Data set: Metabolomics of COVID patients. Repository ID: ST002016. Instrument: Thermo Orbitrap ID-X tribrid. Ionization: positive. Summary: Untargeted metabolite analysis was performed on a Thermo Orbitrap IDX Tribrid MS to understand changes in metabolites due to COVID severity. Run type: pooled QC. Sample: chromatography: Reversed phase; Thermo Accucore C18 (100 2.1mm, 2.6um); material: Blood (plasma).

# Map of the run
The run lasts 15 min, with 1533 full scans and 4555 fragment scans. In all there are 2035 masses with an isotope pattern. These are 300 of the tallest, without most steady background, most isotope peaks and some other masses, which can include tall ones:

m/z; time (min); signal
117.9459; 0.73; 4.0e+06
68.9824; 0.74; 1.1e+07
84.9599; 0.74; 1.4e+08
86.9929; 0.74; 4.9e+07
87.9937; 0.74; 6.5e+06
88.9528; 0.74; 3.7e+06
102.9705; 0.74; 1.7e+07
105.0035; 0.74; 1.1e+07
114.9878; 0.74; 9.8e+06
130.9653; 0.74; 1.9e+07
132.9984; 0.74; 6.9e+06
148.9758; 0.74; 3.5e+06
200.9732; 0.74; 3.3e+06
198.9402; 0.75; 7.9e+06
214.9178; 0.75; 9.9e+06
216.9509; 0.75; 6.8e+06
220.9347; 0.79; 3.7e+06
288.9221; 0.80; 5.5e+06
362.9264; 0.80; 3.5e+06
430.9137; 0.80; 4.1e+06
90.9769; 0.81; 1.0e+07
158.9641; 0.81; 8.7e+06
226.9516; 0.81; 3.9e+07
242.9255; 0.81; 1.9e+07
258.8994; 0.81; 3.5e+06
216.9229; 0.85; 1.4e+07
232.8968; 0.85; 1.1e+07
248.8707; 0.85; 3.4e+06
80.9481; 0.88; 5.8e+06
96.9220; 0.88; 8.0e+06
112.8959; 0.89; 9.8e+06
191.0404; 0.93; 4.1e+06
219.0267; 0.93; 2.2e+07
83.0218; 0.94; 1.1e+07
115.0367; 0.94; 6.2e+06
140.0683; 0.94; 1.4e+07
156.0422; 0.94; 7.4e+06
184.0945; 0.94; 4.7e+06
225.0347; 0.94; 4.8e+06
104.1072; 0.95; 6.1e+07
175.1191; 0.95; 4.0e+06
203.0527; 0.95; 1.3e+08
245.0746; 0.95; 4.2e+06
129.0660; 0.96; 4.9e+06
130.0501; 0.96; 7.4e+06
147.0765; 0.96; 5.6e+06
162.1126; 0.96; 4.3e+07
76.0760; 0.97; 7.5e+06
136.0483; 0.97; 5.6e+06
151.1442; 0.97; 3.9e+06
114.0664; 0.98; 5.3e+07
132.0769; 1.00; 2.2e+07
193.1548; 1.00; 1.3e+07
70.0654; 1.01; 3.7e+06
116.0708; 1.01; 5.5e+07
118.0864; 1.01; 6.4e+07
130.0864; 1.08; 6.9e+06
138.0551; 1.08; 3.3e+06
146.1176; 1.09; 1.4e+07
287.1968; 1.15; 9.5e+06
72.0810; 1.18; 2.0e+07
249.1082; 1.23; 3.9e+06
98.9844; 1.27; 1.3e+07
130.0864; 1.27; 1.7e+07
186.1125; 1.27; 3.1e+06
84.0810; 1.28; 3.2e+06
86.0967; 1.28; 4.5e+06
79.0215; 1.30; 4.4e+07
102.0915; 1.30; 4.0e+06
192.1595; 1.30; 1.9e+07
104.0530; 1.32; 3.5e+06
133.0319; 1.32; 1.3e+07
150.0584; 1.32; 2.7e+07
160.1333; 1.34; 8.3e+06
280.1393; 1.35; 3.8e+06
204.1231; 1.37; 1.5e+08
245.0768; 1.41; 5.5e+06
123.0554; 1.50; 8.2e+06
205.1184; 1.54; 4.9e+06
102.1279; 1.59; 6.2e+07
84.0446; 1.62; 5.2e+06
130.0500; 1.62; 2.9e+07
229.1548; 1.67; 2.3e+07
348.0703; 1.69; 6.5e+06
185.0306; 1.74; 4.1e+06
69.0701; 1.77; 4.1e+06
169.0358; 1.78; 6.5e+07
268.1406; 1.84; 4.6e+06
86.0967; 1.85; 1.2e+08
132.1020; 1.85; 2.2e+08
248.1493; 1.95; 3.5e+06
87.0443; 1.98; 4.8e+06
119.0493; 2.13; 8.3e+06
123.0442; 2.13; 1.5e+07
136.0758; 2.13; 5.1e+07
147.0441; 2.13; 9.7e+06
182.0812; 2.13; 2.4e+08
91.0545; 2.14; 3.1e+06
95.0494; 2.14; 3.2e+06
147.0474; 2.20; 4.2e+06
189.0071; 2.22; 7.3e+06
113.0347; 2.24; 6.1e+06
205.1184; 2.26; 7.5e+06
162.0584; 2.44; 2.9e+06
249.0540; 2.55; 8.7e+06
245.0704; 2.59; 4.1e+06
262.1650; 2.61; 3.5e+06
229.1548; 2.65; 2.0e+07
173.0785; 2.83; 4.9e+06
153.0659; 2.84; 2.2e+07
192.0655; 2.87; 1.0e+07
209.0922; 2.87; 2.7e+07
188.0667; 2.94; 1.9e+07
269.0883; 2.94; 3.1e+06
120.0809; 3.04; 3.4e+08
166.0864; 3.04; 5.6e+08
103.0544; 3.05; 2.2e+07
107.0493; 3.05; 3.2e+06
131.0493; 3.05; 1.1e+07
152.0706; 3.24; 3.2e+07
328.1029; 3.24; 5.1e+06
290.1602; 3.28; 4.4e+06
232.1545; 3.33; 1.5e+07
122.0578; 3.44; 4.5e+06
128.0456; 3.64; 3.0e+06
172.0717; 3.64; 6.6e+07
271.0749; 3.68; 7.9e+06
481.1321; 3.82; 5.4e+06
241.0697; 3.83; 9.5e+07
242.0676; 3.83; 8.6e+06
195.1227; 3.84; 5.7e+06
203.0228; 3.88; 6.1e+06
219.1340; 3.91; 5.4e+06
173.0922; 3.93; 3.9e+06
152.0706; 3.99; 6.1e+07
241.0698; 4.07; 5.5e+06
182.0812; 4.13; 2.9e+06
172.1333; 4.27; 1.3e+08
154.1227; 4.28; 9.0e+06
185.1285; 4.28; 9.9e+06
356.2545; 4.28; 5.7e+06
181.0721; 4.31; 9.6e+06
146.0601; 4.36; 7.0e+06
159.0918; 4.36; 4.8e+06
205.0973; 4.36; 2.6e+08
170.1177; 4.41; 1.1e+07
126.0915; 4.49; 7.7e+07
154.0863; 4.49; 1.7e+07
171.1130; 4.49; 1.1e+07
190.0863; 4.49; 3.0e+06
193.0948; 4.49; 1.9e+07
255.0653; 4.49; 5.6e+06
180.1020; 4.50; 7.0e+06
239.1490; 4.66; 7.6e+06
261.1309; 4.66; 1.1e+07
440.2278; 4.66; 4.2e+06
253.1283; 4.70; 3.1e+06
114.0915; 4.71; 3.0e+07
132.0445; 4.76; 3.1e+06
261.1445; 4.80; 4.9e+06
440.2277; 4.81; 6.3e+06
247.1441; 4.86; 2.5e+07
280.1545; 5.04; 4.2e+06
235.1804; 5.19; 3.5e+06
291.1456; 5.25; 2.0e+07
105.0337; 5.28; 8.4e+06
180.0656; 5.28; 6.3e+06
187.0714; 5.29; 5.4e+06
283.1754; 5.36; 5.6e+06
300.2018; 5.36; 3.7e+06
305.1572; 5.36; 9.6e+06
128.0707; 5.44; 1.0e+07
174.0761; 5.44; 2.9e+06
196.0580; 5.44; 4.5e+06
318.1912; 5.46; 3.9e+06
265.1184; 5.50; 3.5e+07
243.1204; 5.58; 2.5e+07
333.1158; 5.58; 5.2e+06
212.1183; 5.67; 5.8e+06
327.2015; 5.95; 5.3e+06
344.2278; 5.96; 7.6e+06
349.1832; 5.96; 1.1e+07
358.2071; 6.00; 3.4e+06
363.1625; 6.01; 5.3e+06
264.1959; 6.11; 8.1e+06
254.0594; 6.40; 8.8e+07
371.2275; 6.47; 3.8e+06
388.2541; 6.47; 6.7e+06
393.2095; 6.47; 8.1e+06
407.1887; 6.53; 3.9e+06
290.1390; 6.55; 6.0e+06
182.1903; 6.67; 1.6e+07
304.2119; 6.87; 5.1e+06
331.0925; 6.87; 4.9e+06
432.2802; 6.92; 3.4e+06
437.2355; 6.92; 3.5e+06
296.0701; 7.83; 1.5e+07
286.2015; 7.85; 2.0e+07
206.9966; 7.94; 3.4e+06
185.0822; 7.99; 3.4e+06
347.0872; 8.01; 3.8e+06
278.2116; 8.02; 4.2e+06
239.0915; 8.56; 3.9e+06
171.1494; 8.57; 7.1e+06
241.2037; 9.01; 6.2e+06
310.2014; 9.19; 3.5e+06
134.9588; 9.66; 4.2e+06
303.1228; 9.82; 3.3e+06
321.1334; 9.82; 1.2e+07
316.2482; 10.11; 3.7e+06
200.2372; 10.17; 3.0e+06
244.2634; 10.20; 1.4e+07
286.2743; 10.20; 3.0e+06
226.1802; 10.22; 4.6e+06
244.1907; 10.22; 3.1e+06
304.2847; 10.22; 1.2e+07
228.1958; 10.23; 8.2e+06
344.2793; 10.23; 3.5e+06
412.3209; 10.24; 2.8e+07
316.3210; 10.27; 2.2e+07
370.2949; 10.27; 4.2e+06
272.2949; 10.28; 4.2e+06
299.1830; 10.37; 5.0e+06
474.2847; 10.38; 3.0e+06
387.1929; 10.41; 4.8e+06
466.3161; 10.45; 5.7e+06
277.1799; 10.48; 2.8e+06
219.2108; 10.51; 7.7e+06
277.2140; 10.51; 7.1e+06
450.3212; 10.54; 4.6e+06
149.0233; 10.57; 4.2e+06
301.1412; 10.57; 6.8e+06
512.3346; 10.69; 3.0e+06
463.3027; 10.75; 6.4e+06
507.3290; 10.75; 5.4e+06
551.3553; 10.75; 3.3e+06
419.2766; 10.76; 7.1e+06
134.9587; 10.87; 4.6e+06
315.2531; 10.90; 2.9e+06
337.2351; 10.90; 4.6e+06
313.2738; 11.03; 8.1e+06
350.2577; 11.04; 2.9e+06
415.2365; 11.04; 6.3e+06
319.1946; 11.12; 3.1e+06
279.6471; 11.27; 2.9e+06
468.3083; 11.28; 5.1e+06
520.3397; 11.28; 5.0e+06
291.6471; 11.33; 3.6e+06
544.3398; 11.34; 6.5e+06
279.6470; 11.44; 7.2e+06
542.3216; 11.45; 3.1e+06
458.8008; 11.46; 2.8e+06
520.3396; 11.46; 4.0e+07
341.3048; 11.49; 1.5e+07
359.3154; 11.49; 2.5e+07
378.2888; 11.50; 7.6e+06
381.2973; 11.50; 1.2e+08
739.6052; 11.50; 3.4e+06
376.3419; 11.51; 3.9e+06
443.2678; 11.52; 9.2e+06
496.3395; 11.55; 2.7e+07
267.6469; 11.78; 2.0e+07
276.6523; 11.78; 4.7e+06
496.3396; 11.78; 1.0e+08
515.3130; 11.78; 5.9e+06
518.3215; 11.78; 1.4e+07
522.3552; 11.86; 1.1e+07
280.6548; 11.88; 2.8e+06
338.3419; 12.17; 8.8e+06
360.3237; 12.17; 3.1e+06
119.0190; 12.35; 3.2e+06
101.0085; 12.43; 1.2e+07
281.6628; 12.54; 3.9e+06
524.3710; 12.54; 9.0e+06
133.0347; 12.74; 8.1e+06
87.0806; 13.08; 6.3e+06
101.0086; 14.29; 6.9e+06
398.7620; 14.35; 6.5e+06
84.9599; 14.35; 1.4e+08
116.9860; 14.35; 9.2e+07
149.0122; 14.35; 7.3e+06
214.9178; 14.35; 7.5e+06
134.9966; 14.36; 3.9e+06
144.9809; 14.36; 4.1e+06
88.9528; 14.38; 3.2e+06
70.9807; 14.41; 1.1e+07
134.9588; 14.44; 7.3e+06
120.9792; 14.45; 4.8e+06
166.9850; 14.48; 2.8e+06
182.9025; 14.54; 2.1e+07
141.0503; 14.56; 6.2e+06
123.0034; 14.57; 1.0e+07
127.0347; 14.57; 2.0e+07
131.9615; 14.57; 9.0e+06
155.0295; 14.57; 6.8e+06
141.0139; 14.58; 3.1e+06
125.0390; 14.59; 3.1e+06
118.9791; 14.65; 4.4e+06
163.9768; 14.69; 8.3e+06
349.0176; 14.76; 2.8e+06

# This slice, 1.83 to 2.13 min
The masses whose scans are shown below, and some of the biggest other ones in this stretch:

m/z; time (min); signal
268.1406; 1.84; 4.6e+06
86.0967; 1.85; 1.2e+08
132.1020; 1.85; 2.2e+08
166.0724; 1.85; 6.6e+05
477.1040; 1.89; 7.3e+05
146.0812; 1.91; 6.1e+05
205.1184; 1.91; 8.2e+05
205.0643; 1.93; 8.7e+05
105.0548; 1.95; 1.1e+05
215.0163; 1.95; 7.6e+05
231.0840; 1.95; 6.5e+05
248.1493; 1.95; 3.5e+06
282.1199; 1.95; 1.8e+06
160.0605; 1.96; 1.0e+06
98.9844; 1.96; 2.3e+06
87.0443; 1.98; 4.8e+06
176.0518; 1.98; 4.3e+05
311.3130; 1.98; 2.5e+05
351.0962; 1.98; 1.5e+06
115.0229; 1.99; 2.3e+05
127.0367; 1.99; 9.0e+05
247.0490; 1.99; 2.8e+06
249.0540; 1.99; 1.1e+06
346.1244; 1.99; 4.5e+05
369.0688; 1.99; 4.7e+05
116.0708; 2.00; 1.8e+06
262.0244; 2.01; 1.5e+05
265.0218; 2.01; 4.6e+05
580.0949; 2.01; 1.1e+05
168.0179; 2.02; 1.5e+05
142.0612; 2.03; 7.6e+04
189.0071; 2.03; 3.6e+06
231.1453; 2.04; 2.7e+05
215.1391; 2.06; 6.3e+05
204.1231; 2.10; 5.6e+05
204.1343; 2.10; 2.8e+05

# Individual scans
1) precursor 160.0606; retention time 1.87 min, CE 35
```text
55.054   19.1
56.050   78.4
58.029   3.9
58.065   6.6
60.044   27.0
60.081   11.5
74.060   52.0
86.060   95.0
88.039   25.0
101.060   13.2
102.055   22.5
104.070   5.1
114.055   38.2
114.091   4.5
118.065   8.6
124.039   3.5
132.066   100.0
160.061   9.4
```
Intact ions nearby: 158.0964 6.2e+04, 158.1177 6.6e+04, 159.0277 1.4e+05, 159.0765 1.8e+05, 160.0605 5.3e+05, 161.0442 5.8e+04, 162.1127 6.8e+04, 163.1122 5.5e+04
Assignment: Ion formula C6H10NO4+; adduct and structure open. Possibly formed in the source.
Peak formulas, by exact mass: m/z 55.054 C4H7+; m/z 56.050 C3H6N+; m/z 58.065 C3H8N+; m/z 60.044 C2H6NO+; m/z 60.081 C3H10N+ loss of C3O4; m/z 74.060 C3H8NO+ loss of C3H2O3; m/z 86.060 C4H8NO+ loss of C2H2O3; m/z 88.039 C3H6NO2+ loss of C3H4O2; m/z 101.060 C5H9O2+ loss of CHNO2; m/z 102.055 C4H8NO2+ loss of C2H2O2; m/z 104.070 C4H10NO2+ loss of C2O2; m/z 114.055 C5H8NO2+ loss of CH2O2; m/z 132.066 C5H10NO3+ loss of CO; m/z 160.061 C6H10NO4+ (precursor)

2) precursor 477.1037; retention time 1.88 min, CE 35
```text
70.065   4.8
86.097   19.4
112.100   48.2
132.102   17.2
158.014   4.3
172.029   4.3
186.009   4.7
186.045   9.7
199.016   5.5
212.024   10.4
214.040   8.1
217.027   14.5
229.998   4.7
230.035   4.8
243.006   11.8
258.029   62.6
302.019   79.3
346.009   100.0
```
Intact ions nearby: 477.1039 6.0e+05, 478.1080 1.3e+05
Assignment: Small ions: 132.102 C6H14NO2+, 86.097 C5H12N+. Formula candidates: C14H27N2O12P2+, score 0.20. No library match.

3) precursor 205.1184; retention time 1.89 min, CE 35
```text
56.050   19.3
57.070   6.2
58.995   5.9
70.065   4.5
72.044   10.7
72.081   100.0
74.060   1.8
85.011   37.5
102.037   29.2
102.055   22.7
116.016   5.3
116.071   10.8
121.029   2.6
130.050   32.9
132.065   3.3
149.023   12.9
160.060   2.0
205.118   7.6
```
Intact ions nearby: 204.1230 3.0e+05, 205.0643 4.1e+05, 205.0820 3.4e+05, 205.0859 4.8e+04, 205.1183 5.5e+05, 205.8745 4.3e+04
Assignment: Ion formula C8H17N2O4+; adduct and structure open. Class: Carboxylic acids and derivatives.
Peak formulas, by exact mass: m/z 56.050 C3H6N+; m/z 57.070 C4H9+; m/z 70.065 C4H8N+; m/z 72.044 C3H6NO+; m/z 72.081 C4H10N+; m/z 102.055 C4H8NO2+; m/z 116.071 C5H10NO2+ loss of C3H7NO2; m/z 130.050 C5H8NO3+ loss of C3H9NO; m/z 205.118 C8H17N2O4+ (precursor)

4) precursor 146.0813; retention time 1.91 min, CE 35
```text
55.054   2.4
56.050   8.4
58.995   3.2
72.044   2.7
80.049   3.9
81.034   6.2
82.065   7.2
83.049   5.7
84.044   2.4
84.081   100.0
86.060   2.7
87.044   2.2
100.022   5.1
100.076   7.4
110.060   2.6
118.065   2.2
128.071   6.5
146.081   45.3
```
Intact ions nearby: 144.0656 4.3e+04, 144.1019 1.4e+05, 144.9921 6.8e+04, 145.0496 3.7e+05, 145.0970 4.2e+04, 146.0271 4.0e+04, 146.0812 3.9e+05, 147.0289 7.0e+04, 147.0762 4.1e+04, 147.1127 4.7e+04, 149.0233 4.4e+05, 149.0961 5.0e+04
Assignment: C6H12NO3+; most likely C6H11NO3 as [M+H]+. No structure assigned.
Peak formulas, by exact mass: m/z 56.050 C3H6N+ loss of C3H6O3; m/z 81.034 C5H5O+; m/z 82.065 C5H8N+ loss of CH2O2 + H2O; m/z 83.049 C5H7O+ loss of CH5NO2; m/z 84.081 C5H10N+ loss of CH2O3; m/z 100.076 C5H10NO+ loss of CH2O2; m/z 128.071 C6H10NO2+ loss of H2O; m/z 146.081 C6H12NO3+ (precursor)

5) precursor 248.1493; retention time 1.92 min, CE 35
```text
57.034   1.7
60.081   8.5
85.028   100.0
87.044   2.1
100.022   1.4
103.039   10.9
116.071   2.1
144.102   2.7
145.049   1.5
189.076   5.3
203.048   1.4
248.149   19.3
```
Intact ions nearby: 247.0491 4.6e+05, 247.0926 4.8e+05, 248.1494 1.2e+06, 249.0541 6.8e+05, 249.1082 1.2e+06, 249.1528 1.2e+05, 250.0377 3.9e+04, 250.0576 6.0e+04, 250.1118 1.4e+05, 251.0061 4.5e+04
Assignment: [M+H]+ of CAR 4:0;O, C11H21NO5; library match, given at the level the spectrum supports.
Peak formulas, by exact mass: m/z 60.081 C3H10N+; m/z 85.028 C4H5O2+; m/z 103.039 C4H7O3+; m/z 144.102 C7H14NO2+; m/z 189.076 C8H13O5+ loss of C3H9N; m/z 248.149 C11H22NO5+ (precursor)

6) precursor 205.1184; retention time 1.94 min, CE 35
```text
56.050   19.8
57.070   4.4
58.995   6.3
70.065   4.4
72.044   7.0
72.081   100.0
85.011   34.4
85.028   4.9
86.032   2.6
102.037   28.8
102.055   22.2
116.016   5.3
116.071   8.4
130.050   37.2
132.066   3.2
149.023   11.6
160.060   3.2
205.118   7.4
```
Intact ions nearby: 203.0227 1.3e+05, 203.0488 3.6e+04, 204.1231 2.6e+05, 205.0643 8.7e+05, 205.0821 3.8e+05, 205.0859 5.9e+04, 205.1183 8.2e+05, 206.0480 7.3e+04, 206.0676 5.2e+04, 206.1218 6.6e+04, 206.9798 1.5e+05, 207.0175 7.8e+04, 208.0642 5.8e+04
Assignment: Ion formula C8H17N2O4+; adduct and structure open. Class: Carboxylic acids and derivatives.
Peak formulas, by exact mass: m/z 56.050 C3H6N+; m/z 57.070 C4H9+; m/z 70.065 C4H8N+; m/z 72.044 C3H6NO+; m/z 72.081 C4H10N+; m/z 85.028 C4H5O2+; m/z 102.055 C4H8NO2+; m/z 116.071 C5H10NO2+ loss of C3H7NO2; m/z 130.050 C5H8NO3+ loss of C3H9NO; m/z 205.118 C8H17N2O4+ (precursor)

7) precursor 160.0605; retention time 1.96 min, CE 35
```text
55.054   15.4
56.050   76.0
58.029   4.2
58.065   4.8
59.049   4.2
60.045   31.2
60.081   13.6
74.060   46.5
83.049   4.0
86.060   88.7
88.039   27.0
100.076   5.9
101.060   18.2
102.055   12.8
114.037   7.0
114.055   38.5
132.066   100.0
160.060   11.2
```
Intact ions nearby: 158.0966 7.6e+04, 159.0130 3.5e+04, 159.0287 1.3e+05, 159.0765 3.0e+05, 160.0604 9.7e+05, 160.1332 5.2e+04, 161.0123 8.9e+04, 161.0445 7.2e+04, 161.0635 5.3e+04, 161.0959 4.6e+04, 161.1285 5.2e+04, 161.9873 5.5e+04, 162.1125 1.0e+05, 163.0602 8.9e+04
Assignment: Ion formula C6H10NO4+; adduct and structure open. Class: Carboxylic acids and derivatives.
Peak formulas, by exact mass: m/z 55.054 C4H7+; m/z 56.050 C3H6N+; m/z 58.029 C2H4NO+; m/z 58.065 C3H8N+; m/z 59.049 C3H7O+; m/z 60.045 C2H6NO+; m/z 60.081 C3H10N+ loss of C3O4; m/z 74.060 C3H8NO+ loss of C3H2O3; m/z 86.060 C4H8NO+ loss of C2H2O3; m/z 88.039 C3H6NO2+ loss of C3H4O2; m/z 101.060 C5H9O2+ loss of CHNO2; m/z 102.055 C4H8NO2+ loss of C2H2O2; m/z 114.055 C5H8NO2+ loss of CH2O2; m/z 132.066 C5H10NO3+ loss of CO; m/z 160.060 C6H10NO4+ (precursor)

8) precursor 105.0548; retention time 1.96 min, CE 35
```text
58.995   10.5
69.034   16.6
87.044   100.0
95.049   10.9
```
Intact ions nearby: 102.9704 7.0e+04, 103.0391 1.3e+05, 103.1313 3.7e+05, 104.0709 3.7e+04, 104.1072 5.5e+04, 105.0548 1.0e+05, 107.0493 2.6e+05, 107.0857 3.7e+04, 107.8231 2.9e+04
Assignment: C4H9O3+; most likely C4H8O3 as [M+H]+. No structure assigned.
Peak formulas, by exact mass: m/z 69.034 C4H5O+ loss of 2 H2O; m/z 87.044 C4H7O2+ loss of H2O
Possible structures for C4H8O3 [M+H]+ (probability): 4-Hydroxybutyric acid, O=C(O)CCCO, p=13%; 3-hydroxybutyric acid, CC(O)CC(=O)O, p=10%; 2-hydroxybutyric acid, CCC(O)C(=O)O, p=6%; something else, p=71%

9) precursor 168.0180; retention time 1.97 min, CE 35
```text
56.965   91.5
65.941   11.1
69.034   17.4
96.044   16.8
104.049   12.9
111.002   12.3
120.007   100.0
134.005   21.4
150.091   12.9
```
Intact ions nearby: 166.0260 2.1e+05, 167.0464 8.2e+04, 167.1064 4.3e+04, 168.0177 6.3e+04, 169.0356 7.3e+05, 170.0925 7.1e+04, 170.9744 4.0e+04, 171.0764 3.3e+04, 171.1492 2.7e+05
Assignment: Formula: undetermined. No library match.

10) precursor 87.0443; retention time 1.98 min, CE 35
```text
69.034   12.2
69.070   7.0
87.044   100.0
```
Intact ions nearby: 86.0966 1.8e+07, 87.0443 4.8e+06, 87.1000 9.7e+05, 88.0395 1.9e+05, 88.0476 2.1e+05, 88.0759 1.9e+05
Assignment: Elutes with scan 8, and the two masses fit one molecule, C4H8O3, as [M+H]+ there and [M+H-H2O]+ here. So this ion is probably C4H7O2+.
Peak formulas, by exact mass: m/z 69.034 C4H5O+ loss of H2O; m/z 87.044 C4H7O2+ (precursor)
Possible structures for C4H6O2 [M+H]+ (probability): Vinyl acetate, C=COC(C)=O, p=7%; Crotonic acid, CC=CC(=O)O, p=6%; something else, p=87%

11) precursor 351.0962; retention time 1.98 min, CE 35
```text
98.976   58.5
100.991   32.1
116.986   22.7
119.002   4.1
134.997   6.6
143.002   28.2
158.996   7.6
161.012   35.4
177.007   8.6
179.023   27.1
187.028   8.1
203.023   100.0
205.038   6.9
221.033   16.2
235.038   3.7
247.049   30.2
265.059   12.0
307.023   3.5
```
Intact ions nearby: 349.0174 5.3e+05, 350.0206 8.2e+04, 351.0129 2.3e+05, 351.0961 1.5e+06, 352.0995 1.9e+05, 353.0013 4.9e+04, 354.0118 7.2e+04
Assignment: Probably not a sample metabolite as such: calcium adduct ion, CaC12H23O9+.

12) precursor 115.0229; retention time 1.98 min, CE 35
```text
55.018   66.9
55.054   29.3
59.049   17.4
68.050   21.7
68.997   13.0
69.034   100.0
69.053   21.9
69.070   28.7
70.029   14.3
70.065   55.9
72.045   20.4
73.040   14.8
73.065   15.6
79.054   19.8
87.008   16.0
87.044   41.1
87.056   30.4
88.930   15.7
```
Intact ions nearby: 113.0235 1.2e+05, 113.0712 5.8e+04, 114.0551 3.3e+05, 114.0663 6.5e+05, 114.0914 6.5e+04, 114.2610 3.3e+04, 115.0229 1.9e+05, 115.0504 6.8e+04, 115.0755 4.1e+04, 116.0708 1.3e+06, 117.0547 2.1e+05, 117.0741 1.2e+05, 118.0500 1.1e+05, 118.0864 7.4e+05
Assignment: Small ions: 69.034 C4H5O+, 55.054 C4H7+, 55.018 C3H3O+. Formula: undetermined. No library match.

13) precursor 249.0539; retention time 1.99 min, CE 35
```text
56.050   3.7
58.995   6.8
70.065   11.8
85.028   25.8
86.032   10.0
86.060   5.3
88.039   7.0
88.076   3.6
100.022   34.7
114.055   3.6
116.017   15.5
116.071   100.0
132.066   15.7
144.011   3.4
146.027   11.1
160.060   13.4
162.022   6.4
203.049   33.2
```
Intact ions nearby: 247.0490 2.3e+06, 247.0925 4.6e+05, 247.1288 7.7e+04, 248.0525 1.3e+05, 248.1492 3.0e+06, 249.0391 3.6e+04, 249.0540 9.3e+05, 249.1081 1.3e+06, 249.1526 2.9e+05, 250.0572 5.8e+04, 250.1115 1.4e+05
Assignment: Tentative composition C8H13N2O5S+. The spectrum may be mixed.
Peak formulas, by exact mass: m/z 58.995 C2H3S+; m/z 70.065 C4H8N+; m/z 85.028 C4H5O2+; m/z 86.060 C4H8NO+; m/z 88.039 C3H6NO2+; m/z 100.022 C4H6NS+; m/z 116.017 C4H6NOS+; m/z 116.071 C5H10NO2+; m/z 132.066 C5H10NO3+; m/z 146.027 C5H8NO2S+; m/z 160.060 C6H10NO4+ loss of C2H3NOS; m/z 162.022 C5H8NO3S+ loss of C3H5NO2; m/z 203.049 C7H11N2O3S+ loss of CH2O2

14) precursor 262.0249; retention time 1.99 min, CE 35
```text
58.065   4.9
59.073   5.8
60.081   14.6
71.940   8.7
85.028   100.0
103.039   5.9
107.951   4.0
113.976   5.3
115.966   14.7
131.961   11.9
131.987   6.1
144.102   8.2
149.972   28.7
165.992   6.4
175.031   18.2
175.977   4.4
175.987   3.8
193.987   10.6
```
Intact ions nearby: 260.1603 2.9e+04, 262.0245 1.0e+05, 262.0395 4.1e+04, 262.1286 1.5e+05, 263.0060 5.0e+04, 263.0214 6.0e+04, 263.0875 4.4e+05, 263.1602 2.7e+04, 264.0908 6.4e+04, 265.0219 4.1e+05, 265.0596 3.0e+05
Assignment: Small ions: 60.081 C3H10N+. Formula: undetermined. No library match. The spectrum may be mixed.

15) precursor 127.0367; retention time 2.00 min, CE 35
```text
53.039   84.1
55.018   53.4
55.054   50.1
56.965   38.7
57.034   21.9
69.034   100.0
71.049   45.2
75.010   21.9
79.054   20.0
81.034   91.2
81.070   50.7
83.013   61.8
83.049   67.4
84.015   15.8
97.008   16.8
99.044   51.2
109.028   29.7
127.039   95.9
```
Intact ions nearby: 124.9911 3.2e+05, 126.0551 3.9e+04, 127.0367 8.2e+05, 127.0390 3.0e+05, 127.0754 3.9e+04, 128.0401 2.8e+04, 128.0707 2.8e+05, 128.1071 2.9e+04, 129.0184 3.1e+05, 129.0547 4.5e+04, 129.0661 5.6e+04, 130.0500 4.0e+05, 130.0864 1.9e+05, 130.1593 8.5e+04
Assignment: Appears at about the same time as scan 8, and together they fit one molecule, C4H8O3, as [M+H]+ there and [M+Na]+ here. Going by this scan only: Small ions: 83.013 C4H3O2+, 71.049 C4H7O+, 57.034 C3H5O+, 55.054 C4H7+, 55.018 C3H3O+. Formula: undetermined. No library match.

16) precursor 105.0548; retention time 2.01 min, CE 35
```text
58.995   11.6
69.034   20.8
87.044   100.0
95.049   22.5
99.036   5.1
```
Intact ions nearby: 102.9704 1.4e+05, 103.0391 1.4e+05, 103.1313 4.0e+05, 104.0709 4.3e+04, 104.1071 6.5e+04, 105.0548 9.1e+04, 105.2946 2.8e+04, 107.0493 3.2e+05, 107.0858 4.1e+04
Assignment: C4H9O3+; most likely C4H8O3 as [M+H]+. No structure assigned.
Peak formulas, by exact mass: m/z 69.034 C4H5O+ loss of 2 H2O; m/z 87.044 C4H7O2+ loss of H2O
Possible structures for C4H8O3 [M+H]+ (probability): 4-Hydroxybutyric acid, O=C(O)CCCO, p=13%; 3-hydroxybutyric acid, CC(O)CC(=O)O, p=10%; 2-hydroxybutyric acid, CCC(O)C(=O)O, p=6%; something else, p=71%

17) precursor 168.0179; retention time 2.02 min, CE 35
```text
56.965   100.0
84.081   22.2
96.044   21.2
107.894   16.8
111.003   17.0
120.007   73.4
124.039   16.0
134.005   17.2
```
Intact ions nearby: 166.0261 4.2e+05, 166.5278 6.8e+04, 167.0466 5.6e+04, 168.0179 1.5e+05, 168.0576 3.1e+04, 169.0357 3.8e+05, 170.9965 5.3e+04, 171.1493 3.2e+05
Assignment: Formula: undetermined. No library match.

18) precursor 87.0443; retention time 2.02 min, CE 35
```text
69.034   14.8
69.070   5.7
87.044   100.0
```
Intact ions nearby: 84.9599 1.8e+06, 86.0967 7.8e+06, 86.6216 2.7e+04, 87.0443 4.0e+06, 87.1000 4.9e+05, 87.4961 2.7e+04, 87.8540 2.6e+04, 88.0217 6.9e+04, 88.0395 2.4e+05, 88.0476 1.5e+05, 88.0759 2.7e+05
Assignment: Elutes with scan 8, and the two masses fit one molecule, C4H8O3, as [M+H]+ there and [M+H-H2O]+ here. The ion is then C4H7O2+.
Peak formulas, by exact mass: m/z 69.034 C4H5O+ loss of H2O; m/z 87.044 C4H7O2+ (precursor)
Possible structures for C4H6O2 [M+H]+ (probability): Vinyl acetate, C=COC(C)=O, p=7%; Crotonic acid, CC=CC(=O)O, p=6%; something else, p=87%

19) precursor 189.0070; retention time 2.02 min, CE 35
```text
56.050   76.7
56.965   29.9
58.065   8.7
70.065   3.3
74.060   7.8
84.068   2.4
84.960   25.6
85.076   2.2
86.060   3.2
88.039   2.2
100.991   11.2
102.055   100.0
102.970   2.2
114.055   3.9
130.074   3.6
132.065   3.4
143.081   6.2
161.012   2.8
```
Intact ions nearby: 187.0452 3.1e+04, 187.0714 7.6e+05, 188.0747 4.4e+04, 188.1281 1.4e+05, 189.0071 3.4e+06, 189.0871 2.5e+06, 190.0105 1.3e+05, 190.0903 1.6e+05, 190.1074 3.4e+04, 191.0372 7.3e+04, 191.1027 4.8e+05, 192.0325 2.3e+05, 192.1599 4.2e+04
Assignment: Mass differences fit C5H8O4 to 56.965. Small ions: 56.050 C3H6N+. Formula: undetermined. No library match.

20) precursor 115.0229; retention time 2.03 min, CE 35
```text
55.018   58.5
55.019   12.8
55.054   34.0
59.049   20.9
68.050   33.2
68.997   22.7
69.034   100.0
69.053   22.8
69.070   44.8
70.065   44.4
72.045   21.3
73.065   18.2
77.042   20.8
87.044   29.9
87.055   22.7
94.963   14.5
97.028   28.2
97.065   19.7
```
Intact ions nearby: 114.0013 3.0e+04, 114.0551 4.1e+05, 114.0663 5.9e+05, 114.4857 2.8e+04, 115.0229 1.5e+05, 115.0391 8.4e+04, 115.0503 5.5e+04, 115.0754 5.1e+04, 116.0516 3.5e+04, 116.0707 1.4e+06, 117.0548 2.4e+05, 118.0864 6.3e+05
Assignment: Small ions: 69.034 C4H5O+, 55.054 C4H7+, 55.018 C3H3O+. Formula: undetermined. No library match. The spectrum may be mixed.

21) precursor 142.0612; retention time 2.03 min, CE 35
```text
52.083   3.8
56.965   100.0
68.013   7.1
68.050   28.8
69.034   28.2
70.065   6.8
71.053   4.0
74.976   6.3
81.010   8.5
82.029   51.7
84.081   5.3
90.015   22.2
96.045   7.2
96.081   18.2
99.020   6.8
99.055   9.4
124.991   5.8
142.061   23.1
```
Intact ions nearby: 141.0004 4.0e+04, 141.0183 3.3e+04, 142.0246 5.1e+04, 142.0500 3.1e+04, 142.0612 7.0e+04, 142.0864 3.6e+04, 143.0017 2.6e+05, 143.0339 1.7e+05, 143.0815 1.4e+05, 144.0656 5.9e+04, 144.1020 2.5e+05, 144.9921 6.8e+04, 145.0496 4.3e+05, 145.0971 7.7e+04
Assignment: Small ions: 99.055 C4H7N2O+, 96.045 C5H6NO+, 82.029 C4H4NO+, 70.065 C4H8N+, 69.034 C4H5O+, 68.050 C4H6N+, 68.013 C3H2NO+. Formula: undetermined. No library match. The spectrum may be mixed.

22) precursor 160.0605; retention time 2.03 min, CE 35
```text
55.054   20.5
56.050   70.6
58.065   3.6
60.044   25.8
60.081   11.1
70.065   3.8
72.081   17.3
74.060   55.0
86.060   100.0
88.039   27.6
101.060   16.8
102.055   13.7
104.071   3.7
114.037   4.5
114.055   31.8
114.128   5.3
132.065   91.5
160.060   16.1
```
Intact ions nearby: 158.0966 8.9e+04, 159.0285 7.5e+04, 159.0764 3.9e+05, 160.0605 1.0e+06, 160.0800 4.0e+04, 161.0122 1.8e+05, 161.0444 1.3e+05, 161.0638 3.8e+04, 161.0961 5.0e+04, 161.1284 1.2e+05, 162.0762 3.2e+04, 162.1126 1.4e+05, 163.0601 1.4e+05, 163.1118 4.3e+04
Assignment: Ion formula C6H10NO4+; adduct and structure open. Possibly formed in the source.
Peak formulas, by exact mass: m/z 55.054 C4H7+; m/z 56.050 C3H6N+; m/z 60.044 C2H6NO+; m/z 60.081 C3H10N+ loss of C3O4; m/z 72.081 C4H10N+ loss of C2O4; m/z 74.060 C3H8NO+ loss of C3H2O3; m/z 86.060 C4H8NO+ loss of C2H2O3; m/z 88.039 C3H6NO2+ loss of C3H4O2; m/z 101.060 C5H9O2+ loss of CHNO2; m/z 102.055 C4H8NO2+ loss of C2H2O2; m/z 114.055 C5H8NO2+ loss of CH2O2; m/z 132.065 C5H10NO3+ loss of CO; m/z 160.060 C6H10NO4+ (precursor)

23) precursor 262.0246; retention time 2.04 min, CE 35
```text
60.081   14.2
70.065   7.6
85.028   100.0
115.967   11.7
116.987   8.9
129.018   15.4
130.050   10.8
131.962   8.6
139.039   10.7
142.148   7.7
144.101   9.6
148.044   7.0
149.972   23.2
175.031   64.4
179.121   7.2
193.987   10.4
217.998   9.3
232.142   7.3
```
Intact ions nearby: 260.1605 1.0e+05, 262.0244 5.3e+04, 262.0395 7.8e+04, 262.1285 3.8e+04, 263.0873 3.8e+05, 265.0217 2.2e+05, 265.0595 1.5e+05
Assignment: Small ions: 60.081 C3H10N+. Formula: undetermined. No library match. The spectrum may be mixed.

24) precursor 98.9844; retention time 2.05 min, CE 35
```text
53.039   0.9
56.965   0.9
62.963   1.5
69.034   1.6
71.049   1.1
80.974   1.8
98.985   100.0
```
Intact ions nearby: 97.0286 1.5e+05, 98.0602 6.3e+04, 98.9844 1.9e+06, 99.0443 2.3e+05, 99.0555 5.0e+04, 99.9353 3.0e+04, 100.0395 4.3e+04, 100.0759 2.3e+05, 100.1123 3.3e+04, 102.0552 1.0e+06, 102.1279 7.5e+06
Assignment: Reads as inorganic or metal-containing ion.

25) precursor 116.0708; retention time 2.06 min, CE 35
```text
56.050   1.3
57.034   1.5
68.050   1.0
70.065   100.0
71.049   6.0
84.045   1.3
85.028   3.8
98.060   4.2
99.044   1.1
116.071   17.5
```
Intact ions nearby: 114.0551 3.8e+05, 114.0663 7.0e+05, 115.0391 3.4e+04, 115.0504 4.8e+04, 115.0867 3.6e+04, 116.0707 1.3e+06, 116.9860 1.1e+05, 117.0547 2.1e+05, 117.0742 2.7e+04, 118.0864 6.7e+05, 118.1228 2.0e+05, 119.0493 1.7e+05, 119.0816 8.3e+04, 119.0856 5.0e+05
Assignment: C5H10NO2+; most likely C5H9NO2 as [M+H]+. No structure assigned.
Peak formulas, by exact mass: m/z 70.065 C4H8N+ loss of CH2O2; m/z 71.049 C4H7O+ loss of CH3NO; m/z 98.060 C5H8NO+ loss of H2O; m/z 116.071 C5H10NO2+ (precursor)
Possible structures for C5H9NO2 [M+H]+ (probability): 4-aminopent-4-enoic acid, C=C(N)CCC(=O)O, p=12%; 6-aminooxan-2-one, NC1CCCC(=O)O1, p=4%; Proline, O=C(O)C1CCCN1, p=3%; something else, p=81%

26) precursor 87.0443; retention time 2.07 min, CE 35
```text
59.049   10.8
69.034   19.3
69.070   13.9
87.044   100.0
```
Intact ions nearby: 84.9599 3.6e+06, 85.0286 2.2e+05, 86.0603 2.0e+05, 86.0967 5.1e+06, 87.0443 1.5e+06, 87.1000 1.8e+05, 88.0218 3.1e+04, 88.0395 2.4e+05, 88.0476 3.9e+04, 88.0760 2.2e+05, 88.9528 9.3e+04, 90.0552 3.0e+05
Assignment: Appears at about the same time as scan 8, and together they fit one molecule, C4H8O3, as [M+H]+ there and [M+H-H2O]+ here. So this ion is probably C4H7O2+.
Peak formulas, by exact mass: m/z 59.049 C3H7O+ loss of CO; m/z 69.034 C4H5O+ loss of H2O; m/z 87.044 C4H7O2+ (precursor)
Possible structures for C4H6O2 [M+H]+ (probability): gamma-Butyrolactone, O=C1CCCO1, p=29%; CC(=O)C(C)=O, p=6%; Crotonic acid, CC=CC(=O)O, p=5%; something else, p=60%

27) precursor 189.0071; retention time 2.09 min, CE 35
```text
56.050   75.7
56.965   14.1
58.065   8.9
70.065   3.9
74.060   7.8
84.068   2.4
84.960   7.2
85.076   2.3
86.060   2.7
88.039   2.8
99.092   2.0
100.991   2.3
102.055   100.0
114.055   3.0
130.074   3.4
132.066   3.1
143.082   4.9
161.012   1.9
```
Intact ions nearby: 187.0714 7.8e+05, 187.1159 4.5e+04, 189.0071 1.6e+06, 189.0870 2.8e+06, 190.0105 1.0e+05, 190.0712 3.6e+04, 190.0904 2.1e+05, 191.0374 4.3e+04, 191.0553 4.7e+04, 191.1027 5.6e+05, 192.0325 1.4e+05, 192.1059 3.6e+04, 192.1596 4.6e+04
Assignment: Small ions: 56.050 C3H6N+. Formula: undetermined. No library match. The spectrum may be mixed.

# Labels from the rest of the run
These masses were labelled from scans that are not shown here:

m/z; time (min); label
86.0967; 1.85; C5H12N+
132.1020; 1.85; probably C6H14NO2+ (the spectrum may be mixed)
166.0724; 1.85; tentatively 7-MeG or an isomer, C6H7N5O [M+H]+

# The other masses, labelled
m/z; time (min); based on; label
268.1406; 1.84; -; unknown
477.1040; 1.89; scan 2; unknown
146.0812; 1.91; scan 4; probably C6H11NO3 [M+H]+
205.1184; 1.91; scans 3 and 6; C8H17N2O4+
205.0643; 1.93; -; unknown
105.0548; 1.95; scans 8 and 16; probably C4H8O3 [M+H]+
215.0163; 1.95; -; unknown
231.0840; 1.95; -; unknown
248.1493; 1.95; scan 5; putatively CAR 4:0;O, C11H21NO5 [M+H]+
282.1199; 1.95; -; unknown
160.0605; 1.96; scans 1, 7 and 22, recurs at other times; C6H10NO4+ (perhaps background, or a peak's tail)
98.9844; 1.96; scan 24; probably an inorganic or metal-containing ion
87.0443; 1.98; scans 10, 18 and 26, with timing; probably [M+H-H2O]+ of the molecule that gives 105.0548 (C4H8O3)
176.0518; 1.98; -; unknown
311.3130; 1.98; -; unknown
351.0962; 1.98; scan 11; probably a calcium adduct ion
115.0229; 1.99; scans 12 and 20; unknown
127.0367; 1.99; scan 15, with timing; probably [M+Na]+ of the molecule that gives 105.0548 (C4H8O3)
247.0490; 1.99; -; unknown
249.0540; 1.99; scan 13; tentatively C8H13N2O5S+ (the spectrum may be mixed)
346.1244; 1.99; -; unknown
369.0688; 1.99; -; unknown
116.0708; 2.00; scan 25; probably C5H9NO2 [M+H]+
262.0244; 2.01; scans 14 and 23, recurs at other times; unknown (perhaps background, or a peak's tail)
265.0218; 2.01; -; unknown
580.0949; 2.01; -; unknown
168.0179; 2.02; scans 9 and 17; unknown
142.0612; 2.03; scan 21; unknown
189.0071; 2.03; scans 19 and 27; unknown
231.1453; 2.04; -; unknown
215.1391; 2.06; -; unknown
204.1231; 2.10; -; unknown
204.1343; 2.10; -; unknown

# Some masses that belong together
- At 1.95 min, 3 masses probably come from one molecule, C4H8O3: 105.0548 [M+H]+, 127.0367 [M+Na]+ and 87.0443 [M+H-H2O]+.